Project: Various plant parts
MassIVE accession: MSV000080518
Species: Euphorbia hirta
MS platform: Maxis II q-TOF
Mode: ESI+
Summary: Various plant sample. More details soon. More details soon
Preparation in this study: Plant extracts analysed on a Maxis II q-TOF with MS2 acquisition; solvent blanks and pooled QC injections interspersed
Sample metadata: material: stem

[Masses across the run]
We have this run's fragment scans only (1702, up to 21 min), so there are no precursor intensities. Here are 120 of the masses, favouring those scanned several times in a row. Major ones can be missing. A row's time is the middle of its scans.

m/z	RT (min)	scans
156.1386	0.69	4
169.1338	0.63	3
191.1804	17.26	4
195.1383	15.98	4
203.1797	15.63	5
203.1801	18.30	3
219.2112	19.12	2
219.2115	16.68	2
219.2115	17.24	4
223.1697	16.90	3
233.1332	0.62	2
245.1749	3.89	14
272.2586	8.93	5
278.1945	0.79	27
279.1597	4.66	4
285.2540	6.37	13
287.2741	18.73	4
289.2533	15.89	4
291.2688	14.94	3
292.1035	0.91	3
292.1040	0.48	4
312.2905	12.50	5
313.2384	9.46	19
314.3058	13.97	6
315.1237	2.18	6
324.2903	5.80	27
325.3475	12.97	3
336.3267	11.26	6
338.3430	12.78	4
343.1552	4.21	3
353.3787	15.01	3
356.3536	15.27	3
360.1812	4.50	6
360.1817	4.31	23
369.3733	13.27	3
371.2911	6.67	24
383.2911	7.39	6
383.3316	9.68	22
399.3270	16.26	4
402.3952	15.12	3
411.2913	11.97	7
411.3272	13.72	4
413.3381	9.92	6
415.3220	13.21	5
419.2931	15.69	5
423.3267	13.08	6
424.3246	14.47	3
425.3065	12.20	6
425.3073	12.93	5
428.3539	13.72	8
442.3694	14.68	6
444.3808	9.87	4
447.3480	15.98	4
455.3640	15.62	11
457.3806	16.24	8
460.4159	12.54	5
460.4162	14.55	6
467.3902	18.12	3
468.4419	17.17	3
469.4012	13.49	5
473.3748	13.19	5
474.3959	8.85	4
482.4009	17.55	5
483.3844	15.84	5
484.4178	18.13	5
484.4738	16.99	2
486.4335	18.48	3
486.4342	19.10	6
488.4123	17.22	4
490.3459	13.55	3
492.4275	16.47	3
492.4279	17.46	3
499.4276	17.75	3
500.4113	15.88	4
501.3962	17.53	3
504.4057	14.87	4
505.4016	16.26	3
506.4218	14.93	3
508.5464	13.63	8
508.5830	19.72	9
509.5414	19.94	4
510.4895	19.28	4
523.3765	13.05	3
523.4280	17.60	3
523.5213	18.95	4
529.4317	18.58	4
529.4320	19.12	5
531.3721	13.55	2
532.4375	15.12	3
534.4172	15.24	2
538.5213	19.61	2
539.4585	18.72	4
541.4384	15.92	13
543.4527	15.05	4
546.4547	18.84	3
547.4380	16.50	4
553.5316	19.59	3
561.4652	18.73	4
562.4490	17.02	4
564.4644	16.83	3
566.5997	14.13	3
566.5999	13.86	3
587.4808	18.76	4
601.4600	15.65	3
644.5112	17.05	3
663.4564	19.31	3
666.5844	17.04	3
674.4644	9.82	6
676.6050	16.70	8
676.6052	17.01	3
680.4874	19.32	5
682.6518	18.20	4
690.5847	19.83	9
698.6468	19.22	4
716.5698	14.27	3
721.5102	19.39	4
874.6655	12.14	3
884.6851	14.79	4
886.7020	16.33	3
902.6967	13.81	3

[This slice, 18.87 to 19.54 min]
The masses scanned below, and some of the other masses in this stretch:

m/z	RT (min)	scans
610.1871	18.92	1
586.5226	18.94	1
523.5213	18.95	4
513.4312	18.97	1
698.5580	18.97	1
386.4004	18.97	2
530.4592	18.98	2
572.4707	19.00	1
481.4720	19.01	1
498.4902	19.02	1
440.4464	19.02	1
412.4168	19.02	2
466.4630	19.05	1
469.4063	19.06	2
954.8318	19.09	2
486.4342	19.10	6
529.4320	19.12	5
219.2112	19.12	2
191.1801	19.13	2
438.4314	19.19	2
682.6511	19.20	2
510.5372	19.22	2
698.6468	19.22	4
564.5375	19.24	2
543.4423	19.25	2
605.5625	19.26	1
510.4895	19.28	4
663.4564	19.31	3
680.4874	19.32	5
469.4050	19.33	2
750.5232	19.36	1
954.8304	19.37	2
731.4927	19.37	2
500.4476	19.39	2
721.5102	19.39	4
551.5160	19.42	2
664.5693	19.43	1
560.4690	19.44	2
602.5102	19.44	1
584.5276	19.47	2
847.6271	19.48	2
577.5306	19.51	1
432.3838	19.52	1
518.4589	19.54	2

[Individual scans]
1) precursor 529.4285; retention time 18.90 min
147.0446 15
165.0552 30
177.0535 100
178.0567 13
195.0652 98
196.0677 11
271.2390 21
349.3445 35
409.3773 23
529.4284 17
Ion formula probably C34H57O4+. Estimated probability 0.57.
Peak assignments: 529.4284 = precursor; 349.3445 = C24H45O+ (loss of C10H12O3); 195.0652 = C10H11O4+; 177.0535 = C10H9O3+; 165.0552 = C9H9O3+; 147.0446 = C9H7O2+

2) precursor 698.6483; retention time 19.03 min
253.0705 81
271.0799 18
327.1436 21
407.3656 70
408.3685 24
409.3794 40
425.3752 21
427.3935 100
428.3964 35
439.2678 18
Ion C46H84NO3+, likely [M+NH4]+ of C46H80O3; structure open.

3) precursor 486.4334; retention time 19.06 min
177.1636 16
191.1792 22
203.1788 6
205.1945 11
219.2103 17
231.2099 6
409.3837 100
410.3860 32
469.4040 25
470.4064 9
Ion C32H56NO2+, likely [M+NH4]+ of C32H52O2; structure open. Estimated probability 0.94. Class: Prenol lipids.
Peak assignments: 469.4040 = C32H53O2+ (loss of NH3); 409.3837 = C30H49+ (loss of C2H7NO2); 231.2099 = C17H27+; 219.2103 = C16H27+; 205.1945 = C15H25+; 203.1788 = C15H23+; 191.1792 = C14H23+; 177.1636 = C13H21+
Candidates for C32H52O2 [M+NH4]+, with the chance of each: 0.19 lupeol acetate, C=C(C)C1CCC2(C)CCC3(C)C(CCC4C5(C)CCC(OC(C)=O)C(C)(C)C5CCC43C)C12; 0.12 taraxasterol acetate, C=C1CCC2(C)CCC3(C)C(CCC4C5(C)CCC(OC(C)=O)C(C)(C)C5CCC43C)C2C1C; 0.09 Germanicol acetate, CC(=O)OC1CCC2(C)C(CCC3(C)C2CCC2C4=CC(C)(C)CCC4(C)CCC23C)C1(C)C; 0.60 something else

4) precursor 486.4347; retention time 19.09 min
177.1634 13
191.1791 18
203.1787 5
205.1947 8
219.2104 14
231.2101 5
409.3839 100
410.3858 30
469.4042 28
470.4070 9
Ion C32H56NO2+, likely [M+NH4]+ of C32H52O2; structure open. Estimated probability 0.94.
Peak assignments: 469.4042 = C32H53O2+ (loss of NH3); 409.3839 = C30H49+ (loss of C2H7NO2); 231.2101 = C17H27+; 219.2104 = C16H27+; 205.1947 = C15H25+; 203.1787 = C15H23+; 191.1791 = C14H23+; 177.1634 = C13H21+
Candidates for C32H52O2 [M+NH4]+, with the chance of each: 0.19 lupeol acetate, C=C(C)C1CCC2(C)CCC3(C)C(CCC4C5(C)CCC(OC(C)=O)C(C)(C)C5CCC43C)C12; 0.12 taraxasterol acetate, C=C1CCC2(C)CCC3(C)C(CCC4C5(C)CCC(OC(C)=O)C(C)(C)C5CCC43C)C2C1C; 0.09 Germanicol acetate, CC(=O)OC1CCC2(C)C(CCC3(C)C2CCC2C4=CC(C)(C)CCC4(C)CCC23C)C1(C)C; 0.60 something else

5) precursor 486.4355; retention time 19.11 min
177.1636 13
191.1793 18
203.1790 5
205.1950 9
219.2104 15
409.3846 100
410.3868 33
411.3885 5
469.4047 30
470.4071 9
Ion C32H56NO2+, likely [M+NH4]+ of C32H52O2; structure open. Estimated probability 0.94.
Peak assignments: 469.4047 = C32H53O2+ (loss of NH3); 409.3846 = C30H49+ (loss of C2H7NO2); 219.2104 = C16H27+; 205.1950 = C15H25+; 203.1790 = C15H23+; 191.1793 = C14H23+; 177.1636 = C13H21+
Candidates for C32H52O2 [M+NH4]+, with the chance of each: 0.19 lupeol acetate, C=C(C)C1CCC2(C)CCC3(C)C(CCC4C5(C)CCC(OC(C)=O)C(C)(C)C5CCC43C)C12; 0.12 taraxasterol acetate, C=C1CCC2(C)CCC3(C)C(CCC4C5(C)CCC(OC(C)=O)C(C)(C)C5CCC43C)C2C1C; 0.09 Germanicol acetate, CC(=O)OC1CCC2(C)C(CCC3(C)C2CCC2C4=CC(C)(C)CCC4(C)CCC23C)C1(C)C; 0.60 something else

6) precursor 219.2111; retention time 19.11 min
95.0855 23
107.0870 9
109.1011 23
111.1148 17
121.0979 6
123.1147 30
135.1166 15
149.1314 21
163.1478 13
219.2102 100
Ion formula probably C16H27+. A better scan would help confirm this. Estimated probability 0.90.
Peak assignments: 219.2102 = precursor; 163.1478 = C12H19+ (loss of C4H8); 135.1166 = C10H15+ (loss of C6H12); 109.1011 = C8H13+ (loss of C8H14); 95.0855 = C7H11+ (loss of C9H16)

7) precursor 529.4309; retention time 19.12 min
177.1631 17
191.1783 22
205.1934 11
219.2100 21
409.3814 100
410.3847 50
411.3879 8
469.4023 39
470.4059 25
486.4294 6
Composition C34H57O4+; not identified further. Estimated probability 0.93.
Peak assignments: 469.4023 = C32H53O2+ (loss of C2H4O2); 409.3814 = C30H49+ (loss of C4H8O4); 219.2100 = C16H27+; 205.1934 = C15H25+; 191.1783 = C14H23+; 177.1631 = C13H21+

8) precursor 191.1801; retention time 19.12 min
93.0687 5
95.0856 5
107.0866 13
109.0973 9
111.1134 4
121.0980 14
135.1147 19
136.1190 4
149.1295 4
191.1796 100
Composition C14H23+; not identified further. A better scan would help confirm this.

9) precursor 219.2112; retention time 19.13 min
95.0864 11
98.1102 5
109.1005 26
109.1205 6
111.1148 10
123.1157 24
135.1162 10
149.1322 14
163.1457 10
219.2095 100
Ion formula probably C16H27+. A better scan would help confirm this. Estimated probability 0.90.
Peak assignments: 219.2095 = precursor; 135.1162 = C10H15+ (loss of C6H12); 123.1157 = C9H15+ (loss of C7H12); 109.1005 = C8H13+ (loss of C8H14); 95.0864 = C7H11+ (loss of C9H16)

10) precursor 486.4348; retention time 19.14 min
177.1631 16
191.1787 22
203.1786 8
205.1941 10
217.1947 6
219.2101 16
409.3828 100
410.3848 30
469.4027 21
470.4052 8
Ion C32H56NO2+, likely [M+NH4]+ of C32H52O2; structure open. Estimated probability 0.94.
Peak assignments: 469.4027 = C32H53O2+ (loss of NH3); 409.3828 = C30H49+ (loss of C2H7NO2); 219.2101 = C16H27+; 217.1947 = C16H25+; 205.1941 = C15H25+; 203.1786 = C15H23+; 191.1787 = C14H23+; 177.1631 = C13H21+
Candidates for C32H52O2 [M+NH4]+, with the chance of each: 0.19 lupeol acetate, C=C(C)C1CCC2(C)CCC3(C)C(CCC4C5(C)CCC(OC(C)=O)C(C)(C)C5CCC43C)C12; 0.12 taraxasterol acetate, C=C1CCC2(C)CCC3(C)C(CCC4C5(C)CCC(OC(C)=O)C(C)(C)C5CCC43C)C2C1C; 0.09 Germanicol acetate, CC(=O)OC1CCC2(C)C(CCC3(C)C2CCC2C4=CC(C)(C)CCC4(C)CCC23C)C1(C)C; 0.60 something else

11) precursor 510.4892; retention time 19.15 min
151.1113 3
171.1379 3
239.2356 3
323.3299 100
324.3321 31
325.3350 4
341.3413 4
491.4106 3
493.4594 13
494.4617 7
Ion formula probably C32H64NO3+. Estimated probability 0.81.
Peak assignments: 493.4594 = C32H61O3+ (loss of NH3); 341.3413 = C22H45O2+ (loss of C10H19NO); 323.3299 = C22H43O+ (loss of C10H21NO2)

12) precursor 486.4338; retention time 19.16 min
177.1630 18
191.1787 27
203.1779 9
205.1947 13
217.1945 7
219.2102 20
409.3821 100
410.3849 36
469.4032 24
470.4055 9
Ion C32H56NO2+, likely [M+NH4]+ of C32H52O2; structure open. Estimated probability 0.94.
Peak assignments: 469.4032 = C32H53O2+ (loss of NH3); 409.3821 = C30H49+ (loss of C2H7NO2); 219.2102 = C16H27+; 217.1945 = C16H25+; 205.1947 = C15H25+; 203.1779 = C15H23+; 191.1787 = C14H23+; 177.1630 = C13H21+
Candidates for C32H52O2 [M+NH4]+, with the chance of each: 0.19 lupeol acetate, C=C(C)C1CCC2(C)CCC3(C)C(CCC4C5(C)CCC(OC(C)=O)C(C)(C)C5CCC43C)C12; 0.12 taraxasterol acetate, C=C1CCC2(C)CCC3(C)C(CCC4C5(C)CCC(OC(C)=O)C(C)(C)C5CCC43C)C2C1C; 0.09 Germanicol acetate, CC(=O)OC1CCC2(C)C(CCC3(C)C2CCC2C4=CC(C)(C)CCC4(C)CCC23C)C1(C)C; 0.60 something else

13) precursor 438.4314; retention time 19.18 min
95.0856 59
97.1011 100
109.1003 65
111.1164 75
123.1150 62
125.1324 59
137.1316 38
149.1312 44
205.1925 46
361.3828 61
Ion C28H56NO2+, likely [M+NH4]+ of C28H52O2; structure open. Estimated probability 0.94.
Peak assignments: 361.3828 = C26H49+ (loss of C2H7NO2); 137.1316 = C10H17+; 125.1324 = C9H17+; 111.1164 = C8H15+; 109.1003 = C8H13+; 97.1011 = C7H13+; 95.0856 = C7H11+

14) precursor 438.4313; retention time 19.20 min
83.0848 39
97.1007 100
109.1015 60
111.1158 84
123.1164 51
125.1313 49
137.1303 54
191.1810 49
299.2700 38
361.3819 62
Ion C28H56NO2+, likely [M+NH4]+ of C28H52O2; structure open. Estimated probability 0.94.
Peak assignments: 361.3819 = C26H49+ (loss of C2H7NO2); 125.1313 = C9H17+; 123.1164 = C9H15+; 111.1158 = C8H15+; 109.1015 = C8H13+; 97.1007 = C7H13+; 83.0848 = C6H11+

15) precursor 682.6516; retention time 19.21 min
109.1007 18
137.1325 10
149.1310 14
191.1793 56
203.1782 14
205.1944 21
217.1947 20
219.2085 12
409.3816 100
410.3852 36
Ion C46H84NO2+, likely [M+NH4]+ of C46H80O2; structure open. Estimated probability 0.93.
Peak assignments: 409.3816 = C30H49+; 219.2085 = C16H27+; 217.1947 = C16H25+; 205.1944 = C15H25+; 203.1782 = C15H23+; 191.1793 = C14H23+; 137.1325 = C10H17+; 109.1007 = C8H13+

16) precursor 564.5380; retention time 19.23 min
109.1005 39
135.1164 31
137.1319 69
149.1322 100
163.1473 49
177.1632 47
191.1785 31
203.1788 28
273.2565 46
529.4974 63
Ion C36H70NO3+, likely [M+NH4]+ of C36H66O3; structure open. Estimated probability 0.99.
Peak assignments: 529.4974 = C36H65O2+ (loss of H2O + NH3); 273.2565 = C20H33+; 203.1788 = C15H23+; 191.1785 = C14H23+; 177.1632 = C13H21+; 163.1473 = C12H19+; 137.1319 = C10H17+; 135.1164 = C10H15+; 109.1005 = C8H13+

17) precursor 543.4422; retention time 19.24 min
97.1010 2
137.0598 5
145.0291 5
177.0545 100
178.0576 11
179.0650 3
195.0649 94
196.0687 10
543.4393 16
Ion formula probably C35H59O4+. This ion alone may not settle the call. Estimated probability 0.89.
Peak assignments: 543.4393 = precursor; 195.0649 = C10H11O4+; 177.0545 = C10H9O3+; 145.0291 = C9H5O2+; 137.0598 = C8H9O2+

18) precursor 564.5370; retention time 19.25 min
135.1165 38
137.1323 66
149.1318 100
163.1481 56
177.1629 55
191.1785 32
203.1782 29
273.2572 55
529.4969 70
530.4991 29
Ion C36H70NO3+, likely [M+NH4]+ of C36H66O3; structure open. Estimated probability 0.99.
Peak assignments: 529.4969 = C36H65O2+ (loss of H2O + NH3); 273.2572 = C20H33+; 203.1782 = C15H23+; 191.1785 = C14H23+; 177.1629 = C13H21+; 163.1481 = C12H19+; 137.1323 = C10H17+; 135.1165 = C10H15+

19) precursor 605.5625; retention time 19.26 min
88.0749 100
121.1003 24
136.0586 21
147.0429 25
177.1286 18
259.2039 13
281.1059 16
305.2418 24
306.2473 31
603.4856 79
Composition C38H73N2O3+; not identified further. This ion alone may not settle the call.

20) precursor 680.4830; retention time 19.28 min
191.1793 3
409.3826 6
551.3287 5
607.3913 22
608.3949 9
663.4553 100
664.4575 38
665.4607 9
Ion formula probably C42H67NO4P+. This ion alone may not settle the call. Estimated probability 0.89.
Peak assignments: 663.4553 = C42H64O4P+ (loss of NH3); 607.3913 = C38H56O4P+ (loss of C4H11N); 551.3287 = C34H48O4P+ (loss of C8H19N); 409.3826 = C30H49+

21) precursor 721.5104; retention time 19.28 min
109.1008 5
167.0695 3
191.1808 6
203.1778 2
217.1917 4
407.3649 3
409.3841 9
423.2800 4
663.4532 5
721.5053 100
By mass alone: 109.1008 C8H13+.

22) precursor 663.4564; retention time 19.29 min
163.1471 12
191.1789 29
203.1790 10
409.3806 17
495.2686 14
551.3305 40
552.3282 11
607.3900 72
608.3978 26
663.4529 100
Tentatively Tris(2,4-di-tert-butylphenyl)phosphate, CC(C)(C)c1ccc(OP(=O)(Oc2ccc(C(C)(C)C)cc2C(C)(C)C)Oc2ccc(C(C)(C)C)cc2C(C)(C)C)c(C(C)(C)C)c1 (C42H63O4P, [M+H]+). Estimated probability 0.52.
Peak assignments: 663.4529 = precursor; 608.3978 = C38H57O4P+•; 607.3900 = C38H56O4P+ (loss of C4H8); 551.3305 = C34H48O4P+ (loss of C8H16); 409.3806 = C30H49+; 203.1790 = C15H23+; 191.1789 = C14H23+; 163.1471 = C12H19+
Candidates for C42H63O4P [M+H]+, with the chance of each: 0.52 Tris(2,4-di-tert-butylphenyl)phosphate, CC(C)(C)c1ccc(OP(=O)(Oc2ccc(C(C)(C)C)cc2C(C)(C)C)Oc2ccc(C(C)(C)C)cc2C(C)(C)C)c(C(C)(C)C)c1; 0.07 tris(2,5-ditert-butylphenyl) phosphate, CC(C)(C)c1ccc(C(C)(C)C)c(OP(=O)(Oc2cc(C(C)(C)C)ccc2C(C)(C)C)Oc2cc(C(C)(C)C)ccc2C(C)(C)C)c1; 0.03 tris(2,6-ditert-butylphenyl) phosphate, CC(C)(C)c1cccc(C(C)(C)C)c1OP(=O)(Oc1c(C(C)(C)C)cccc1C(C)(C)C)Oc1c(C(C)(C)C)cccc1C(C)(C)C; 0.03 tris(3,5-ditert-butylphenyl) phosphate, CC(C)(C)c1cc(OP(=O)(Oc2cc(C(C)(C)C)cc(C(C)(C)C)c2)Oc2cc(C(C)(C)C)cc(C(C)(C)C)c2)cc(C(C)(C)C)c1; 0.35 something else

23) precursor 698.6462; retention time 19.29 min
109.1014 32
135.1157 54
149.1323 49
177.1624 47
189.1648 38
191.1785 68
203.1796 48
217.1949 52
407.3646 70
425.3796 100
Ion C46H84NO3+, likely [M+NH4]+ of C46H80O3; structure open. Estimated probability 0.85.
Peak assignments: 425.3796 = C30H49O+; 217.1949 = C16H25+; 203.1796 = C15H23+; 191.1785 = C14H23+; 177.1624 = C13H21+; 135.1157 = C10H15+; 109.1014 = C8H13+
Candidates for C46H80O3 [M+NH4]+, with the chance of each: 0.08 C=C(C)C1CCC2(C)CCC3(C)C(CCC4C5(C)C(OC(=O)CCCCCCCCCCCCCCC)CC(O)C(C)(C)C5CCC43C)C12; 0.04 C=C(C)C1CCC2(C)C(OC(=O)CCCCCCCCCCCCCCC)CC3(C)C(CCC4C5(C)CCC(O)C(C)(C)C5CCC43C)C12; 0.88 something else

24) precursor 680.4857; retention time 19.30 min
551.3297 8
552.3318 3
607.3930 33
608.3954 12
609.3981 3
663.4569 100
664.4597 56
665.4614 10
Appears at about the same time as scan 22, and together they fit one molecule, C42H63O4P, as [M+H]+ there and [M+NH4]+ here. So this ion is probably C42H67NO4P+.
Peak assignments: 664.4597 = C42H65O4P+•; 607.3930 = C38H56O4P+ (loss of C4H11N); 551.3297 = C34H48O4P+ (loss of C8H19N)

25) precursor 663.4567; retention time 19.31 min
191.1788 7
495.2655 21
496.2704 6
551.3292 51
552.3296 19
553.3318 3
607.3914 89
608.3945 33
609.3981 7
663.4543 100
Tentative: Tris(2,4-di-tert-butylphenyl)phosphate (C42H63O4P, [M+H]+), CC(C)(C)c1ccc(OP(=O)(Oc2ccc(C(C)(C)C)cc2C(C)(C)C)Oc2ccc(C(C)(C)C)cc2C(C)(C)C)c(C(C)(C)C)c1, or a close isomer.
Peak assignments: 663.4543 = precursor; 607.3914 = C38H56O4P+ (loss of C4H8); 551.3292 = C34H48O4P+ (loss of C8H16); 495.2655 = C30H40O4P+ (loss of C12H24)

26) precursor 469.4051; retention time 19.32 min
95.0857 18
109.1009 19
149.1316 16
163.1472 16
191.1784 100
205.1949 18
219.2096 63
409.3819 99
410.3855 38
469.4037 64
Ion C32H53O2+, likely [M+H]+ of C32H52O2; structure open. Estimated probability 0.74.
Peak assignments: 469.4037 = precursor; 409.3819 = C30H49+ (loss of C2H4O2); 219.2096 = C16H27+; 205.1949 = C15H25+; 191.1784 = C14H23+; 163.1472 = C12H19+; 109.1009 = C8H13+; 95.0857 = C7H11+
Candidates for C32H52O2 [M+H]+, with the chance of each: 0.07 beta-amyrin acetate, CC(=O)OC1CCC2(C)C(CCC3(C)C2CC=C2C4CC(C)(C)CCC4(C)CCC23C)C1(C)C; 0.07 CC(=O)OC1CCC2(C)C(CCC3(C)C2CC=C2C4C(C)C(C)CCC4(C)CCC23C)C1(C)C; 0.86 something else

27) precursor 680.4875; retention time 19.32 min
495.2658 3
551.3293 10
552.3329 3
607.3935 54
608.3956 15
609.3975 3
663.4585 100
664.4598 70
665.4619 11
Comes out with scan 22, and the two masses fit one molecule, C42H63O4P, as [M+H]+ there and [M+NH4]+ here. So this ion is probably C42H67NO4P+.
Peak assignments: 664.4598 = C42H65O4P+•; 607.3935 = C38H56O4P+ (loss of C4H11N); 551.3293 = C34H48O4P+ (loss of C8H19N)

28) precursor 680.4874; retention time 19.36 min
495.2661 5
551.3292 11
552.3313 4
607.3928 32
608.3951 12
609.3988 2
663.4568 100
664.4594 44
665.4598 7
Appears at about the same time as scan 22, and the two masses fit one molecule, C42H63O4P, as [M+H]+ there and [M+NH4]+ here. So this ion is probably C42H67NO4P+.

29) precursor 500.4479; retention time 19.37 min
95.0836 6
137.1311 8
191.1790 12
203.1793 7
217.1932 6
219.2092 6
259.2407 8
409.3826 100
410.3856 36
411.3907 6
Ion C33H58NO2+, likely [M+NH4]+ of C33H54O2; structure open. Estimated probability 0.99.
Peak assignments: 409.3826 = C30H49+ (loss of C3H9NO2); 259.2407 = C19H31+; 219.2092 = C16H27+; 217.1932 = C16H25+; 203.1793 = C15H23+; 191.1790 = C14H23+; 137.1311 = C10H17+

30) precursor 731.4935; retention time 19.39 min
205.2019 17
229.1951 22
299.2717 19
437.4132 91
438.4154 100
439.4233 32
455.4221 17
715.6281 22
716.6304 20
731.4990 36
No confident match or formula.

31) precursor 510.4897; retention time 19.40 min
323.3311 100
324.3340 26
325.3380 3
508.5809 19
Ion formula probably C32H64NO3+. Estimated probability 0.53.
Peak assignments: 323.3311 = C22H43O+ (loss of C10H21NO2)

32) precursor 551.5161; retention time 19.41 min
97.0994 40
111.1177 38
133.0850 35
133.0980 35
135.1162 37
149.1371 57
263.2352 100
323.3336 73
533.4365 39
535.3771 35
By mass alone: 135.1162 C10H15+, 111.1177 C8H15+.

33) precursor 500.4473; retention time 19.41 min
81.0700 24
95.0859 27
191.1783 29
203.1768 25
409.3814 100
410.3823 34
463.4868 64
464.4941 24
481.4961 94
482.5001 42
Ion formula probably C33H58NO2+. Much of the strong signal is not assigned to this ion.

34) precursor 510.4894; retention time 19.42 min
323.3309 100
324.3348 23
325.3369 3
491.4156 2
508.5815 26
Ion formula probably C32H64NO3+. Estimated probability 0.53.
Peak assignments: 323.3309 = C22H43O+ (loss of C10H21NO2)

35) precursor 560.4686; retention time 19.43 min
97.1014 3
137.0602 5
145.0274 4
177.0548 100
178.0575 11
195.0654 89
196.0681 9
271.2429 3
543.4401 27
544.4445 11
Ion C35H62NO4+, likely [M+NH4]+ of C35H58O4; structure open. Estimated probability 0.91.
Peak assignments: 543.4401 = C35H59O4+ (loss of NH3); 195.0654 = C10H11O4+; 177.0548 = C10H9O3+; 145.0274 = C9H5O2+; 137.0602 = C8H9O2+

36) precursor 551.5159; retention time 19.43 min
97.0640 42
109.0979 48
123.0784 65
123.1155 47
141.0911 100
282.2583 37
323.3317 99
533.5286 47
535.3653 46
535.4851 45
By mass alone: 141.0911 C8H13O2+.

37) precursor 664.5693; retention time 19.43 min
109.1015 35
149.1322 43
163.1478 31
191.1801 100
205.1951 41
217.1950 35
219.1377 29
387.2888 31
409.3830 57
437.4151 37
Tentative formulas, best first: C44H74NO3+ 0.75. Top candidate: [M+NH4]+ of C44H70O3. If C44H74NO3+: peaks explained: 437.4151 C32H53+, 409.3830 C30H49+, 387.2888 C25H39O3+, 219.1377 C14H19O2+, 217.1950 C16H25+, 205.1951 C15H25+, 191.1801 C14H23+, 163.1478 C12H19+, 109.1015 C8H13+.

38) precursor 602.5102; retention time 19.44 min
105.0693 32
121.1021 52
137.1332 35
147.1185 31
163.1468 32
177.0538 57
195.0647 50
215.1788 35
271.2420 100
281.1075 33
By mass alone: 137.1332 C10H17+, 105.0693 C8H9+.

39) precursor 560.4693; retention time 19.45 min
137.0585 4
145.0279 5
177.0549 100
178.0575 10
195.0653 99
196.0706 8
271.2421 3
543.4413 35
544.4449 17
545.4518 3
Ion C35H62NO4+, likely [M+NH4]+ of C35H58O4; structure open. Estimated probability 0.91.
Peak assignments: 543.4413 = C35H59O4+ (loss of NH3); 195.0653 = C10H11O4+; 177.0549 = C10H9O3+; 145.0279 = C9H5O2+; 137.0585 = C8H9O2+

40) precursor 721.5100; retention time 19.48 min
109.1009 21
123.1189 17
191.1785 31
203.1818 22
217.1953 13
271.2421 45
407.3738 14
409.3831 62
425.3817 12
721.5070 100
By mass alone: 109.1009 C8H13+.

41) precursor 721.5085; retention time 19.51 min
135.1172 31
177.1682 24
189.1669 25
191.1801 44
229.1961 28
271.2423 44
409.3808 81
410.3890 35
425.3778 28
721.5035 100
Ion formula probably C44H70N2O4P+. This ion alone may not settle the call. Estimated probability 0.52.
Peak assignments: 721.5035 = precursor; 425.3778 = C30H49O+; 409.3808 = C30H49+; 271.2423 = C20H31+; 229.1961 = C17H25+; 191.1801 = C14H23+; 135.1172 = C10H15+

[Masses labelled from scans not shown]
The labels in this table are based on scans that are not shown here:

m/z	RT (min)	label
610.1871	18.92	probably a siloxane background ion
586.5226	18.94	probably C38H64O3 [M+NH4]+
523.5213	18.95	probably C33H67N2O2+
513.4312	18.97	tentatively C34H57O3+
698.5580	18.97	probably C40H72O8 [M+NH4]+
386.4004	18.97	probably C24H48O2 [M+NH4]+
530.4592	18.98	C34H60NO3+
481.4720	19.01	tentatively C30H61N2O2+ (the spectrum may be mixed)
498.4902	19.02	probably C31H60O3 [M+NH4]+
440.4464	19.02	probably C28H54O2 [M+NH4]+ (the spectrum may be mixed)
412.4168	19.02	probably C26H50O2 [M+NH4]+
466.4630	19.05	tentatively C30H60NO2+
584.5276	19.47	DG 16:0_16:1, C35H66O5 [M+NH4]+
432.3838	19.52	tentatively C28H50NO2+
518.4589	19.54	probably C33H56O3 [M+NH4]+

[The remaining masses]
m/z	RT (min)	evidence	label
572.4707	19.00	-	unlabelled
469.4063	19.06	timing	probably [M+H]+ of the molecule that gives 486.4342 (C32H52O2)
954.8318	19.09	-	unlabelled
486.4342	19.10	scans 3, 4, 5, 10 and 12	probably C32H52O2 [M+NH4]+
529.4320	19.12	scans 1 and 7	tentatively C34H57O4+
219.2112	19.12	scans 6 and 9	tentatively C16H27+
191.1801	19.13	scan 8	probably C14H23+
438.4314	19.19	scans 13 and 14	probably C28H52O2 [M+NH4]+
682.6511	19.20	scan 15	probably C46H80O2 [M+NH4]+
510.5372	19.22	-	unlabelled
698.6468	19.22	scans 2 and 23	probably C46H80O3 [M+NH4]+
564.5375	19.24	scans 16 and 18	probably C36H66O3 [M+NH4]+
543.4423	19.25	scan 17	tentatively C35H59O4+
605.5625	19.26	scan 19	probably C38H73N2O3+
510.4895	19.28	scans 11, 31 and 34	tentatively C32H64NO3+
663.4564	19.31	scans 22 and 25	tentatively Tris(2,4-di-tert-butylphenyl)phosphate, C42H63O4P [M+H]+, usually a lab contaminant
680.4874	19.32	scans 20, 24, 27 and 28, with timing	probably [M+NH4]+ of the molecule that gives 663.4564 (tentatively Tris(2,4-di-tert-butylphenyl)phosphate), usually a lab contaminant
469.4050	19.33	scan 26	probably C32H52O2 [M+H]+
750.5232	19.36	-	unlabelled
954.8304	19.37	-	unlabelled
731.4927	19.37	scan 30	unlabelled
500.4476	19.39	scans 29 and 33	probably C33H54O2 [M+NH4]+
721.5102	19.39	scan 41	tentatively C44H70N2O4P+
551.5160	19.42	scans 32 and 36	unlabelled
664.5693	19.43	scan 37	unlabelled
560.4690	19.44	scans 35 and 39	probably C35H58O4 [M+NH4]+
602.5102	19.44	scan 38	unlabelled
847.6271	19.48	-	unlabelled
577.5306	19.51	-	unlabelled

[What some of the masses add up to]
- At 19.10 min, 2 masses probably come from one molecule, C32H52O2: 486.4342 [M+NH4]+ and 469.4063 [M+H]+.
- At 19.31 min, 2 masses probably come from one molecule, tentatively Tris(2,4-di-tert-butylphenyl)phosphate (C42H63O4P), usually a lab contaminant: 663.4564 [M+H]+ and 680.4874 [M+NH4]+.